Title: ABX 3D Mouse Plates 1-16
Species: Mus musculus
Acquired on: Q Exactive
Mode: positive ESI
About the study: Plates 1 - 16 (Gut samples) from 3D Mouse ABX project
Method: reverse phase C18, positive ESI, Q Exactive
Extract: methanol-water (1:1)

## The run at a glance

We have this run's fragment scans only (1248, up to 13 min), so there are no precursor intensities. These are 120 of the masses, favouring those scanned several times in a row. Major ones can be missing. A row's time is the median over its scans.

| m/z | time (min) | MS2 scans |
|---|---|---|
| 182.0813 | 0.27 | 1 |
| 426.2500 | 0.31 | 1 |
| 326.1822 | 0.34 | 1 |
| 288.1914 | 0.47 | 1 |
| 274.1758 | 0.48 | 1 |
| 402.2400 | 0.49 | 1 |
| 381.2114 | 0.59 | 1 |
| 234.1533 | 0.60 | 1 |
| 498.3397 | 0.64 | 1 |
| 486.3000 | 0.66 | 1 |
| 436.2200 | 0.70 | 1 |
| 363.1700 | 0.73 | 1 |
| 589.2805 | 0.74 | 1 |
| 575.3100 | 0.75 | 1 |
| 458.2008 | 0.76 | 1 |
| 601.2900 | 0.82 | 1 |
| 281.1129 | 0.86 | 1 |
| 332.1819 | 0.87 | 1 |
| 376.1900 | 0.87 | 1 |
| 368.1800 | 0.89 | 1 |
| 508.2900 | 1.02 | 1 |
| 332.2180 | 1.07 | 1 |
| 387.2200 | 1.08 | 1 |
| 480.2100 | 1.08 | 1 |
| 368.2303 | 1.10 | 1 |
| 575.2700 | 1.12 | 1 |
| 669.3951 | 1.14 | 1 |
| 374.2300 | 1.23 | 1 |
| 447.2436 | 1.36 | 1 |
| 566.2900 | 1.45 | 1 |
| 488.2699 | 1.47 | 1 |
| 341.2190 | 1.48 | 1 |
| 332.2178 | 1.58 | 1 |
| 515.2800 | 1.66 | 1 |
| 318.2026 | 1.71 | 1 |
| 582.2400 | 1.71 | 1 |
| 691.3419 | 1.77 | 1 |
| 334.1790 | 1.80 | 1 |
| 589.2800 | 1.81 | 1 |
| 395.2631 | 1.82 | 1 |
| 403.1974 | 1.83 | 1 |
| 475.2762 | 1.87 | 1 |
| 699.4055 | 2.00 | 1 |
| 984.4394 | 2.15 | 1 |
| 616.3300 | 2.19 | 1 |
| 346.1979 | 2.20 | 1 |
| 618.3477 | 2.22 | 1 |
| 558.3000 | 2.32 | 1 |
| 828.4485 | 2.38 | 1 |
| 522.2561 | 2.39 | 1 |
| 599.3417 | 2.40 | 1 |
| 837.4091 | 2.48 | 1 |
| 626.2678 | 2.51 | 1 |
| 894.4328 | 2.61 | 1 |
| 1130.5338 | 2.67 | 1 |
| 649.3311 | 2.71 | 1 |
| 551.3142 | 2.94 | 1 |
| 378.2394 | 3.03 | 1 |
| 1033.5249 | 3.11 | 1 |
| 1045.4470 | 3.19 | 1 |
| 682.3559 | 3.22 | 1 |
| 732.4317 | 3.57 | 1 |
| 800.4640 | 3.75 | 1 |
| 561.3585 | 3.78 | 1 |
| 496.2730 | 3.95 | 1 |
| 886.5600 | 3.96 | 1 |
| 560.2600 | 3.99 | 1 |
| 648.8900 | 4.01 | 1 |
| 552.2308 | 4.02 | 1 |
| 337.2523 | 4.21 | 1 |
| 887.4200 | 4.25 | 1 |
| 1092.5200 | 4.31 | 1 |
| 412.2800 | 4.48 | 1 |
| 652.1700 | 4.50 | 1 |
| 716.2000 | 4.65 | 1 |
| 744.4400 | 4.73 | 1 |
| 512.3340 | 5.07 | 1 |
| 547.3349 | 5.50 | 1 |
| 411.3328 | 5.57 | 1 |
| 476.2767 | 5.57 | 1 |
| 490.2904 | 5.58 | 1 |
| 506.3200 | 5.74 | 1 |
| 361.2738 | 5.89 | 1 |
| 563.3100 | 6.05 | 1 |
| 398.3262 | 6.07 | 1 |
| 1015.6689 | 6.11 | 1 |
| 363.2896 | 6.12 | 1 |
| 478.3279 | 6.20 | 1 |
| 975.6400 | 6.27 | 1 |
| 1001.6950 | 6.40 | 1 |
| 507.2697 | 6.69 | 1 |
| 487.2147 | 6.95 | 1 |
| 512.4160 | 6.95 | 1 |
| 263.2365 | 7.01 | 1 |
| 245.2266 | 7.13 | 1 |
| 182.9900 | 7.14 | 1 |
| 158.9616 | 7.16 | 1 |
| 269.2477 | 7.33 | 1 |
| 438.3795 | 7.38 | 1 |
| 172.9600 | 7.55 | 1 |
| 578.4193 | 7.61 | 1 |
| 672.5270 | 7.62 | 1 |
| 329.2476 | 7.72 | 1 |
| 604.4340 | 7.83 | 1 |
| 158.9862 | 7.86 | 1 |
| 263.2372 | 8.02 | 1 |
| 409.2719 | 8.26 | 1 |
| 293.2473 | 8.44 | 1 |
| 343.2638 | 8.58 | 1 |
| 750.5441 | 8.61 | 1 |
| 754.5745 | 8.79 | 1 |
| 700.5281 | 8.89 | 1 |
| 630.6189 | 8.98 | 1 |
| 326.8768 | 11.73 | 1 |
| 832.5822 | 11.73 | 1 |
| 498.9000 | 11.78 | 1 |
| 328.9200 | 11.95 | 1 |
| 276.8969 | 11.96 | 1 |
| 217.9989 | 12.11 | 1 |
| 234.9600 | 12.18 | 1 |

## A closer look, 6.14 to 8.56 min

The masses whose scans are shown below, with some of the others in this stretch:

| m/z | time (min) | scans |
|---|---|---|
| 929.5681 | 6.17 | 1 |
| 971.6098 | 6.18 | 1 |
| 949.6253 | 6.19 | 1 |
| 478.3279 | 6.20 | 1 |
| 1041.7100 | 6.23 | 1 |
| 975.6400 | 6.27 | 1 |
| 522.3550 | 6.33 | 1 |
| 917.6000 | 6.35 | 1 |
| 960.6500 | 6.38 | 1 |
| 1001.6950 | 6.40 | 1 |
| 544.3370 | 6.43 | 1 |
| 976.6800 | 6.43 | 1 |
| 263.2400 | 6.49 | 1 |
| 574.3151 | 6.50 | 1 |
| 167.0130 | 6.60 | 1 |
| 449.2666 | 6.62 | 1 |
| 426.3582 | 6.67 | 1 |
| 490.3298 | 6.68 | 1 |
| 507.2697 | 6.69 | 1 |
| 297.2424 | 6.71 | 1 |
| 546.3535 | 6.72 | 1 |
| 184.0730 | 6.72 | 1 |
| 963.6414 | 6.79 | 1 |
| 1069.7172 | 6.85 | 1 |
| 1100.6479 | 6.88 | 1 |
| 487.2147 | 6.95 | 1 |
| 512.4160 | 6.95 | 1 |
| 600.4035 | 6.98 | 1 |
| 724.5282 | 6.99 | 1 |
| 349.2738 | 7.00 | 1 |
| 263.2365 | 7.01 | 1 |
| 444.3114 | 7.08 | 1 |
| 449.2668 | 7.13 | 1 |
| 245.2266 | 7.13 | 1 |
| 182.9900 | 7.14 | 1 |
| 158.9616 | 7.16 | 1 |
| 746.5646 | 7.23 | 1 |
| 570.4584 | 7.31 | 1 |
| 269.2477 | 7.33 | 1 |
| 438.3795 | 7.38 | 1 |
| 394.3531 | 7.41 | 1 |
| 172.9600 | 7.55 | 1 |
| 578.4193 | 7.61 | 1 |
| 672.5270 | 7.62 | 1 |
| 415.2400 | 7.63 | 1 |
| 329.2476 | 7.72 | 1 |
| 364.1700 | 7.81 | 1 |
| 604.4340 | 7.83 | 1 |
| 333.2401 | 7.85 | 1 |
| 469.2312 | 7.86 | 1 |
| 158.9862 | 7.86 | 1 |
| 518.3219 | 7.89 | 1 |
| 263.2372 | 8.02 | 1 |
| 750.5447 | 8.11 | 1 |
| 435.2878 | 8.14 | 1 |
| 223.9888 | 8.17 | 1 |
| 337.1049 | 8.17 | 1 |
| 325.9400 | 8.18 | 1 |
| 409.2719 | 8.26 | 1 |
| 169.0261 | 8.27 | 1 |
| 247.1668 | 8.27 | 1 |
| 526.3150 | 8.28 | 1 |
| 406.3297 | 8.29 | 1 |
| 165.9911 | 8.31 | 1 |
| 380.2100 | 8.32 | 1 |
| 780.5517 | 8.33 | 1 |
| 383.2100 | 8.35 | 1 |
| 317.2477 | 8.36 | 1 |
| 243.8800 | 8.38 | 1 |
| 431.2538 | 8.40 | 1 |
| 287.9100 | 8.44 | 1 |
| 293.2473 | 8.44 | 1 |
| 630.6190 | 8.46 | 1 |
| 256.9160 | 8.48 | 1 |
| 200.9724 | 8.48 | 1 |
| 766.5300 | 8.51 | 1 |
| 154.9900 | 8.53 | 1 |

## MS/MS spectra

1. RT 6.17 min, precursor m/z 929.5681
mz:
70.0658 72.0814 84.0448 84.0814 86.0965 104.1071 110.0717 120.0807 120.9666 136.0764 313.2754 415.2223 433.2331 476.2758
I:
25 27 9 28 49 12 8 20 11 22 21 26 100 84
Fragments with one fitting formula: 136.0764 C8H10NO+, 120.0807 C8H10N+, 104.1071 C5H14NO+, 86.0965 C5H12N+, 84.0814 C5H10N+, 84.0448 C4H6NO+, 72.0814 C4H10N+, 70.0658 C4H8N+. Often a marker: 136.0764 (tyrosine immonium), 120.0807 (phenylalanine immonium), 86.0965 (leucine or isoleucine immonium); isomers are possible. No confident formula. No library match.

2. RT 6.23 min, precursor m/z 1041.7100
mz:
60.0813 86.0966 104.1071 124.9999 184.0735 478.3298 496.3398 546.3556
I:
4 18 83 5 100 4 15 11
Fragments with one fitting formula: 104.1071 C5H14NO+, 86.0966 C5H12N+. Often a marker: 104.1071 (choline); isomers are possible. No confident formula. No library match.

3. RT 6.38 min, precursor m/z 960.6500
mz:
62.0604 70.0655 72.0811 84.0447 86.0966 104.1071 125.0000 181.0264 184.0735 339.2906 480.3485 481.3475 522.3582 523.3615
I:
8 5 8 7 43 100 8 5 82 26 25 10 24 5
Fragments with one fitting formula: 104.1071 C5H14NO+, 86.0966 C5H12N+, 84.0447 C4H6NO+, 72.0811 C4H10N+, 62.0604 C2H8NO+. Often a marker: 104.1071 (choline); isomers are possible. No confident formula. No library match.

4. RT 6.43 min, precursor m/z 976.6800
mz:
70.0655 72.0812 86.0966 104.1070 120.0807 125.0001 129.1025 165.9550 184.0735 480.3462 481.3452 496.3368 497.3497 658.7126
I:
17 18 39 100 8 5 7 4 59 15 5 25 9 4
Fragments with one fitting formula: 120.0807 C8H10N+, 104.1070 C5H14NO+, 86.0966 C5H12N+, 72.0812 C4H10N+, 70.0655 C4H8N+. Often a marker: 104.1070 (choline), 70.0655 (proline immonium); isomers are possible. No confident formula. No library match.

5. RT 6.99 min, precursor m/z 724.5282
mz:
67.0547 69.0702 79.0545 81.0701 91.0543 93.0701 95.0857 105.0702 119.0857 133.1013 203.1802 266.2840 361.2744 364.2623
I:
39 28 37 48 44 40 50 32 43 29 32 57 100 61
Ion formula probably C41H75NO7P+. A better scan would help confirm this. (p = 0.80).
Assigned peaks:
- 67.0547: C5H7+
- 69.0702: C5H9+
- 79.0545: C6H7+
- 81.0701: C6H9+
- 91.0543: C7H7+
- 93.0701: C7H9+
- 95.0857: C7H11+
- 105.0702: C8H9+
- 119.0857: C9H11+
- 133.1013: C10H13+
- 203.1802: C15H23+
- 266.2840: C18H36N+
- 361.2744: C23H37O3+
- 364.2623: C18H39NO4P+

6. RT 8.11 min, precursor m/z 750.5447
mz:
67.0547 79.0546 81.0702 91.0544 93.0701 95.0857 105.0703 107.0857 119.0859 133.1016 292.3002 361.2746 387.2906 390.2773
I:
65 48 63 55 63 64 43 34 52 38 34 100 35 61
[M+H]+ of C43H76NO7P. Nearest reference: PE O-38:6; the fit is partial. Belongs to ether phosphatidylethanolamine.
Assigned peaks:
- 67.0547: C5H7+
- 79.0546: C6H7+
- 81.0702: C6H9+
- 91.0544: C7H7+
- 93.0701: C7H9+
- 95.0857: C7H11+
- 105.0703: C8H9+
- 107.0857: C8H11+
- 119.0859: C9H11+
- 133.1016: C10H13+
- 292.3002: C20H38N+
- 361.2746: C23H37O3+
- 387.2906: C25H39O3+
- 390.2773: C20H41NO4P+

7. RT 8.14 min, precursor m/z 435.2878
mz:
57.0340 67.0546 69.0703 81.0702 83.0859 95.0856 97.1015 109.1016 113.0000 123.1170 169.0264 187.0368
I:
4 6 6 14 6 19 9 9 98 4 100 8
Ion C22H44O6P+, likely [M+H]+ of C22H43O6P; structure open. (p = 0.98).
Ranked candidates for C22H43O6P [M+H]+:
- CCCCCCCCC=CCCCCCCC=COCC(O)COP(=O)(O)OC (in silico), p=15%
- something else, p=85%
Assigned peaks:
- 57.0340: C3H5O+
- 67.0546: C5H7+
- 69.0703: C5H9+
- 81.0702: C6H9+
- 83.0859: C6H11+
- 95.0856: C7H11+
- 97.1015: C7H13+
- 109.1016: C8H13+
- 113.0000: CH6O4P+
- 169.0264: C4H10O5P+
- 187.0368: C4H12O6P+

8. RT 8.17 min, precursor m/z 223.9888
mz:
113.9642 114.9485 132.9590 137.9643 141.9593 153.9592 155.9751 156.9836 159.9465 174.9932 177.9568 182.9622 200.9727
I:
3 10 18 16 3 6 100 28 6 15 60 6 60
Likely inorganic or metal-containing ion. (p = 0.80)

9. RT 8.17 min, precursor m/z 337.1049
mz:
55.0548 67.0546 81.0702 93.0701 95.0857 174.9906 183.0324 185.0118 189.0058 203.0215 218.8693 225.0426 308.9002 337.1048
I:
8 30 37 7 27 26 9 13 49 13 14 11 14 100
Ion formula probably C18H18NaO5+. A better scan would help confirm this.

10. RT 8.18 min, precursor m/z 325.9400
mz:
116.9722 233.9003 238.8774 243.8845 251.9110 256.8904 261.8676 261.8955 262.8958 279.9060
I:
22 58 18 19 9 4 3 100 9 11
Likely inorganic or metal-containing ion. (p = 0.80)

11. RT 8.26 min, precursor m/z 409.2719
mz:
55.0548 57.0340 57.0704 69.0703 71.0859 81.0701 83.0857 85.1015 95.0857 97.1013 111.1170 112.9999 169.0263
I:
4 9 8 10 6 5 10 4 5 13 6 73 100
Ion C20H42O6P+, likely [M+H]+ of C20H41O6P; structure open. (p = 0.90).
Ranked candidates for C20H41O6P [M+H]+:
- CCCCCCCCCCCCCCCC1OCC(COP(=O)(O)OC)O1 (in silico), p=19%
- something else, p=81%
Assigned peaks:
- 55.0548: C4H7+
- 57.0340: C3H5O+
- 57.0704: C4H9+
- 69.0703: C5H9+
- 71.0859: C5H11+
- 81.0701: C6H9+
- 83.0857: C6H11+
- 85.1015: C6H13+
- 95.0857: C7H11+
- 97.1013: C7H13+
- 111.1170: C8H15+
- 112.9999: CH6O4P+
- 169.0263: C4H10O5P+

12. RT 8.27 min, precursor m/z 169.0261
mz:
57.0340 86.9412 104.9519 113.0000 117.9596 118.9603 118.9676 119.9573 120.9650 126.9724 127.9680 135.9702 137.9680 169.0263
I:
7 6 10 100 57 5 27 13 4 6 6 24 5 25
Ion formula C4H10O5P+; adduct and structure open. A better scan would help confirm this.

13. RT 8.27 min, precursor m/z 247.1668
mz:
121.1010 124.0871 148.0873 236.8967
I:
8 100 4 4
Ion formula C12H19N6+; adduct and structure open. (p = 0.98).
Assigned peaks:
- 124.0871: C6H10N3+

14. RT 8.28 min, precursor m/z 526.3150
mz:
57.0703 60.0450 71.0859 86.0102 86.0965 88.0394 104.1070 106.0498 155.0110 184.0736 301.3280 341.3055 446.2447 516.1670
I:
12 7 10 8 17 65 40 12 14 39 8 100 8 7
A weak lead: LPS 18:0, C24H48NO9P, [M+H]+. (p = 0.88).
Assigned peaks:
- 57.0703: C4H9+
- 60.0450: C2H6NO+
- 71.0859: C5H11+
- 86.0965: C5H12N+
- 88.0394: C3H6NO2+
- 104.1070: C5H14NO+
- 106.0498: C3H8NO3+
- 155.0110: C3H8O5P+
- 184.0736: C5H15NO4P+
- 341.3055: C21H41O3+

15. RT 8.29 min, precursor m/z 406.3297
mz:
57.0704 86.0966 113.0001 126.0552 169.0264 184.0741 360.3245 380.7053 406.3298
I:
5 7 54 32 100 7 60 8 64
Ion formula probably C23H45NNaO3+. A better scan would help confirm this. (p = 0.73).
Assigned peaks:
- 57.0704: C4H9+
- 86.0966: C5H12N+
- 126.0552: C6H8NO2+
- 360.3245: C22H43NNaO+ loss of CH2O2
- 406.3298: C23H45NNaO3+ (precursor)

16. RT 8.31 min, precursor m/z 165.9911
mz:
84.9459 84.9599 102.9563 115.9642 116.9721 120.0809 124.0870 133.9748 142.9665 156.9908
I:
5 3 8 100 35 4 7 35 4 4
Likely inorganic or metal-containing ion. (p = 0.80)

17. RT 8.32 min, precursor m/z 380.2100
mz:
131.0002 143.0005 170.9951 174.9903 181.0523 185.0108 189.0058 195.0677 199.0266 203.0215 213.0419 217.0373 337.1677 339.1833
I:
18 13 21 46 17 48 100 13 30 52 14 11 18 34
Likely metal adduct ion. (p = 0.87)

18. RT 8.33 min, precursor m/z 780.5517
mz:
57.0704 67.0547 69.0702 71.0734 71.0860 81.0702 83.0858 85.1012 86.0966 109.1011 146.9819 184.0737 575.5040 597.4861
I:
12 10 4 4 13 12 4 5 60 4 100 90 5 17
Ion formula probably C42H80NNaO8P+. (p = 0.88). Class: Glycerophospholipids.
Assigned peaks:
- 57.0704: C4H9+
- 67.0547: C5H7+
- 69.0702: C5H9+
- 71.0860: C5H11+
- 81.0702: C6H9+
- 85.1012: C6H13+
- 86.0966: C5H12N+
- 109.1011: C8H13+
- 146.9819: C2H5NaO4P+

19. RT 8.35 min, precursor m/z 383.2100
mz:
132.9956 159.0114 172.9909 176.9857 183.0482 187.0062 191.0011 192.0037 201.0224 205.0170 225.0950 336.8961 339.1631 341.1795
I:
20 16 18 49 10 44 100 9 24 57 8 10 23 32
Candidate ion formulas, none certain: C17H35O7S+ 0.63. Top candidate: [M+H]+ of C17H34O7S. Under C17H35O7S+: assigned ions: 205.0170 C7H9O5S+, 201.0224 C8H9O4S+, 191.0011 C6H7O5S+, 187.0062 C7H7O4S+, 183.0482 C9H11O2S+, 176.9857 C5H5O5S+, 172.9909 C6H5O4S+, 159.0114 C6H7O3S+, 132.9956 C4H5O3S+. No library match.

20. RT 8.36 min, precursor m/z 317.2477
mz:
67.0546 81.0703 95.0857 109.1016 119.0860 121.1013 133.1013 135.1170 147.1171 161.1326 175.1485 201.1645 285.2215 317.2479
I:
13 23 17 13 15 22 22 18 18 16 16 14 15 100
Level 3: related to FA 20:5 ethyl ester, with -CH2 (-14.0157 Da). 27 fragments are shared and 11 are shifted. Formula C21H32O2, [M+H]+. Suggests one CH2 fewer (demethylated form or lower homolog). The formula is firmer than the structure.
Assigned peaks:
- 67.0546: C5H7+
- 81.0703: C6H9+
- 95.0857: C7H11+
- 109.1016: C8H13+
- 119.0860: C9H11+
- 121.1013: C9H13+
- 133.1013: C10H13+
- 135.1170: C10H15+
- 147.1171: C11H15+
- 161.1326: C12H17+
- 175.1485: C13H19+
- 201.1645: C15H21+
- 285.2215: C20H29O+ loss of CH4O
- 317.2479: C21H33O2+ (precursor)

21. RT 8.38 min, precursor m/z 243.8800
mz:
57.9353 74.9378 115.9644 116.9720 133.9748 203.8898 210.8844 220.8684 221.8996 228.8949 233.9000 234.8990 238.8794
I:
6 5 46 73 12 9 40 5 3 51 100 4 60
Likely inorganic or metal-containing ion. (p = 0.80)

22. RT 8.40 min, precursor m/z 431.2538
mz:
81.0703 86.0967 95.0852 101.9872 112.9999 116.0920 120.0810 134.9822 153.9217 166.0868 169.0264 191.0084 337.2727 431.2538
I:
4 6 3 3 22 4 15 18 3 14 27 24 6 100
Ion formula probably C24H35N2O5+. A better scan would help confirm this.

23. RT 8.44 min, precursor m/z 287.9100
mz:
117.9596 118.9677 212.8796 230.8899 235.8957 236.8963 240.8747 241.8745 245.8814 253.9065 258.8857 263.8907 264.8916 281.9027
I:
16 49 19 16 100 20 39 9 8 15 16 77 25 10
Likely inorganic or metal-containing ion. (p = 0.80)

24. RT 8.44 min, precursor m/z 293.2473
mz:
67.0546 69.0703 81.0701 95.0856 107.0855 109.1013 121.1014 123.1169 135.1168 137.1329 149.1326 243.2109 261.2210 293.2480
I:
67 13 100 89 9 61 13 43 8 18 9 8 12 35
A weak lead: FA 18:3 methyl ester, C19H32O2, [M+H]+. (p = 0.59).
Assigned peaks:
- 67.0546: C5H7+
- 69.0703: C5H9+
- 81.0701: C6H9+
- 95.0856: C7H11+
- 107.0855: C8H11+
- 109.1013: C8H13+
- 121.1014: C9H13+
- 123.1169: C9H15+
- 135.1168: C10H15+
- 137.1329: C10H17+
- 149.1326: C11H17+
- 243.2109: C18H27+
- 261.2210: C18H29O+ loss of CH4O
- 293.2480: C19H33O2+ (precursor)

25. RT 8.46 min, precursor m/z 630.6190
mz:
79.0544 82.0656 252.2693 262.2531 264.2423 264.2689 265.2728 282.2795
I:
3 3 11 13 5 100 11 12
ceramide; Cer 18:1;O2/24:1; C42H81NO3; [M+H-H2O]+.
Assigned peaks:
- 252.2693: C17H34N+
- 262.2531: C18H32N+
- 264.2689: C18H34N+
- 282.2795: C18H36NO+

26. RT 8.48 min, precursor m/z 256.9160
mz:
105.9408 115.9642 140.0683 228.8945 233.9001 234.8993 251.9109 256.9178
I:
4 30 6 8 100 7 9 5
Likely inorganic or metal-containing ion. (p = 0.80)

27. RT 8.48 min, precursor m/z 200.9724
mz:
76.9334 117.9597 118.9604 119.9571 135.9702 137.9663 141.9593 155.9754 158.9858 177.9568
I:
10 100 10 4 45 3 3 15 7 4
Likely inorganic or metal-containing ion. (p = 0.80)

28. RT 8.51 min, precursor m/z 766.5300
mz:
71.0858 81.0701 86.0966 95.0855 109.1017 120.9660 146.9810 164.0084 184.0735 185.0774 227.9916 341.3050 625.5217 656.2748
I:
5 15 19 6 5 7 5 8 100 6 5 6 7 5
A weak lead: PE 38:6, C43H74NO8P, [M+H]+. The selected precursor is its M+2 isotope peak. (p = 0.50)

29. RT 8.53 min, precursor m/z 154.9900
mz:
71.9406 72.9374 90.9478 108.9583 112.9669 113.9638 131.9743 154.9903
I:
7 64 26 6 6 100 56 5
Likely inorganic or metal-containing ion. (p = 0.80)

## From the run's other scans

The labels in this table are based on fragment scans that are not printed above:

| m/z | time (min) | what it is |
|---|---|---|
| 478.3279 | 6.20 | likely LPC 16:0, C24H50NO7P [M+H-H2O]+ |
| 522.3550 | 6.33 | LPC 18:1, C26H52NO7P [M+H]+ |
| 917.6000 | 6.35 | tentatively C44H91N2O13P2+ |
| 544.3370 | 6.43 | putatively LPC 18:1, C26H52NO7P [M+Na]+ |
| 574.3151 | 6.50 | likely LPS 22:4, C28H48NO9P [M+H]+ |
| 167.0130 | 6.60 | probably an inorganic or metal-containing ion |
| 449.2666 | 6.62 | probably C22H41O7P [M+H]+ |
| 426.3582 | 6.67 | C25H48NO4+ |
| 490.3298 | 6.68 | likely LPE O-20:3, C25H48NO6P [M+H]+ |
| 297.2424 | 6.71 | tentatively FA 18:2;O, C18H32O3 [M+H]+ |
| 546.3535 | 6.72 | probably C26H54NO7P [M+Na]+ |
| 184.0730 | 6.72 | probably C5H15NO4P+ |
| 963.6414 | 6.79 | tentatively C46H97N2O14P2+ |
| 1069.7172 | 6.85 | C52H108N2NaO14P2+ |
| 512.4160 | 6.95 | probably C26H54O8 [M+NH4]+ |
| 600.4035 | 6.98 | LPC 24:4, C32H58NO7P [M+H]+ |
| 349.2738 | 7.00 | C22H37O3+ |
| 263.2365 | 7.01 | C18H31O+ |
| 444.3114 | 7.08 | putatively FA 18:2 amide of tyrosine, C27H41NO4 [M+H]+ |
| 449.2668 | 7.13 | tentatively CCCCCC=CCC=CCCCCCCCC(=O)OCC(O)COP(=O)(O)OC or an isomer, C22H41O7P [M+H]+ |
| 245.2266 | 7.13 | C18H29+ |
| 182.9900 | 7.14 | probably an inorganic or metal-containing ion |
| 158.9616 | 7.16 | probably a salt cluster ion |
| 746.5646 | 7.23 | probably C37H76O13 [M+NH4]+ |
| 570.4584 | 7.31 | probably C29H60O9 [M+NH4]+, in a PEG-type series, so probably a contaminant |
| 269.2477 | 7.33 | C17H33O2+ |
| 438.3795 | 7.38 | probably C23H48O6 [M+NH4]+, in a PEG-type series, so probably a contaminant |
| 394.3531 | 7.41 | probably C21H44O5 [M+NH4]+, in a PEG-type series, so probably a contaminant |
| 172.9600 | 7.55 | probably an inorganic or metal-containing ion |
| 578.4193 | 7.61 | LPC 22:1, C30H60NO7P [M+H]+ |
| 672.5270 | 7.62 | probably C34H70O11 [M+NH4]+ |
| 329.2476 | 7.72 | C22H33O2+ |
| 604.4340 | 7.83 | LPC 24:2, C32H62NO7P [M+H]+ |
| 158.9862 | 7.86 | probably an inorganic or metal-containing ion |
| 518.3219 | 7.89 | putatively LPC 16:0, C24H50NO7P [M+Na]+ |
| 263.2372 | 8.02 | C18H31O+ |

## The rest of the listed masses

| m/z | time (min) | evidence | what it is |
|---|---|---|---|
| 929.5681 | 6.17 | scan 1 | unassigned |
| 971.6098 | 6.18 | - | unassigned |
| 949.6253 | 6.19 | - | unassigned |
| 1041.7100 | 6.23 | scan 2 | unassigned |
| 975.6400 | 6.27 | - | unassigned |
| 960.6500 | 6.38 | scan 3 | unassigned |
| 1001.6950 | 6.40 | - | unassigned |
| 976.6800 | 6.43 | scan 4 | unassigned |
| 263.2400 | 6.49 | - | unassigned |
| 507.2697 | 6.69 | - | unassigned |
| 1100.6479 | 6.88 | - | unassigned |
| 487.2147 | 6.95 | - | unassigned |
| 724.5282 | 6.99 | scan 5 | tentatively C41H75NO7P+ |
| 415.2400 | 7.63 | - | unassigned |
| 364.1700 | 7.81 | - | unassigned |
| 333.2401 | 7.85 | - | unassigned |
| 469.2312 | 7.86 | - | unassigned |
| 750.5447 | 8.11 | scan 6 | tentatively PE O-38:6 or an isomer, C43H76NO7P [M+H]+ |
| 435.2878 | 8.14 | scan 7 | probably C22H43O6P [M+H]+ |
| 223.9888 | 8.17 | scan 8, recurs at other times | probably an inorganic or metal-containing ion (perhaps background, or a peak's tail) |
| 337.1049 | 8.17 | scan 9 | tentatively C18H18NaO5+ |
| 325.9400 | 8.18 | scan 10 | probably an inorganic or metal-containing ion |
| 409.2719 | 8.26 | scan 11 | probably C20H41O6P [M+H]+ |
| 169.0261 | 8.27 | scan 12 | probably C4H10O5P+ |
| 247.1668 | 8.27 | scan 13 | C12H19N6+ |
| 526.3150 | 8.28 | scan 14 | tentatively LPS 18:0, C24H48NO9P [M+H]+ |
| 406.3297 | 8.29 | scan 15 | tentatively C23H45NNaO3+ |
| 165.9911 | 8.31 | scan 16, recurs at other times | probably an inorganic or metal-containing ion (perhaps background, or a peak's tail) |
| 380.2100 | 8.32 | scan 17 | probably a metal adduct ion |
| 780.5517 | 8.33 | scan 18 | tentatively C42H80NNaO8P+ |
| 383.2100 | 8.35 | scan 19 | unassigned |
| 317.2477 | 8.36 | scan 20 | probably C21H32O2 [M+H]+ |
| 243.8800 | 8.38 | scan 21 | probably an inorganic or metal-containing ion |
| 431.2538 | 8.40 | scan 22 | tentatively C24H35N2O5+ |
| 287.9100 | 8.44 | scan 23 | probably an inorganic or metal-containing ion |
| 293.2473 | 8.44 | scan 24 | tentatively FA 18:3 methyl ester, C19H32O2 [M+H]+ |
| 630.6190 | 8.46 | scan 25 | Cer 18:1;O2/24:1, C42H81NO3 [M+H-H2O]+ |
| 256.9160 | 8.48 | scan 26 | probably an inorganic or metal-containing ion |
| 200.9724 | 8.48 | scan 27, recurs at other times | probably an inorganic or metal-containing ion (perhaps background, or a peak's tail) |
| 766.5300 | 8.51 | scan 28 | perhaps an isotope peak of C43H75NO8P+ |
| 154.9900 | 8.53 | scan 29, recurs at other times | probably an inorganic or metal-containing ion (perhaps background, or a peak's tail) |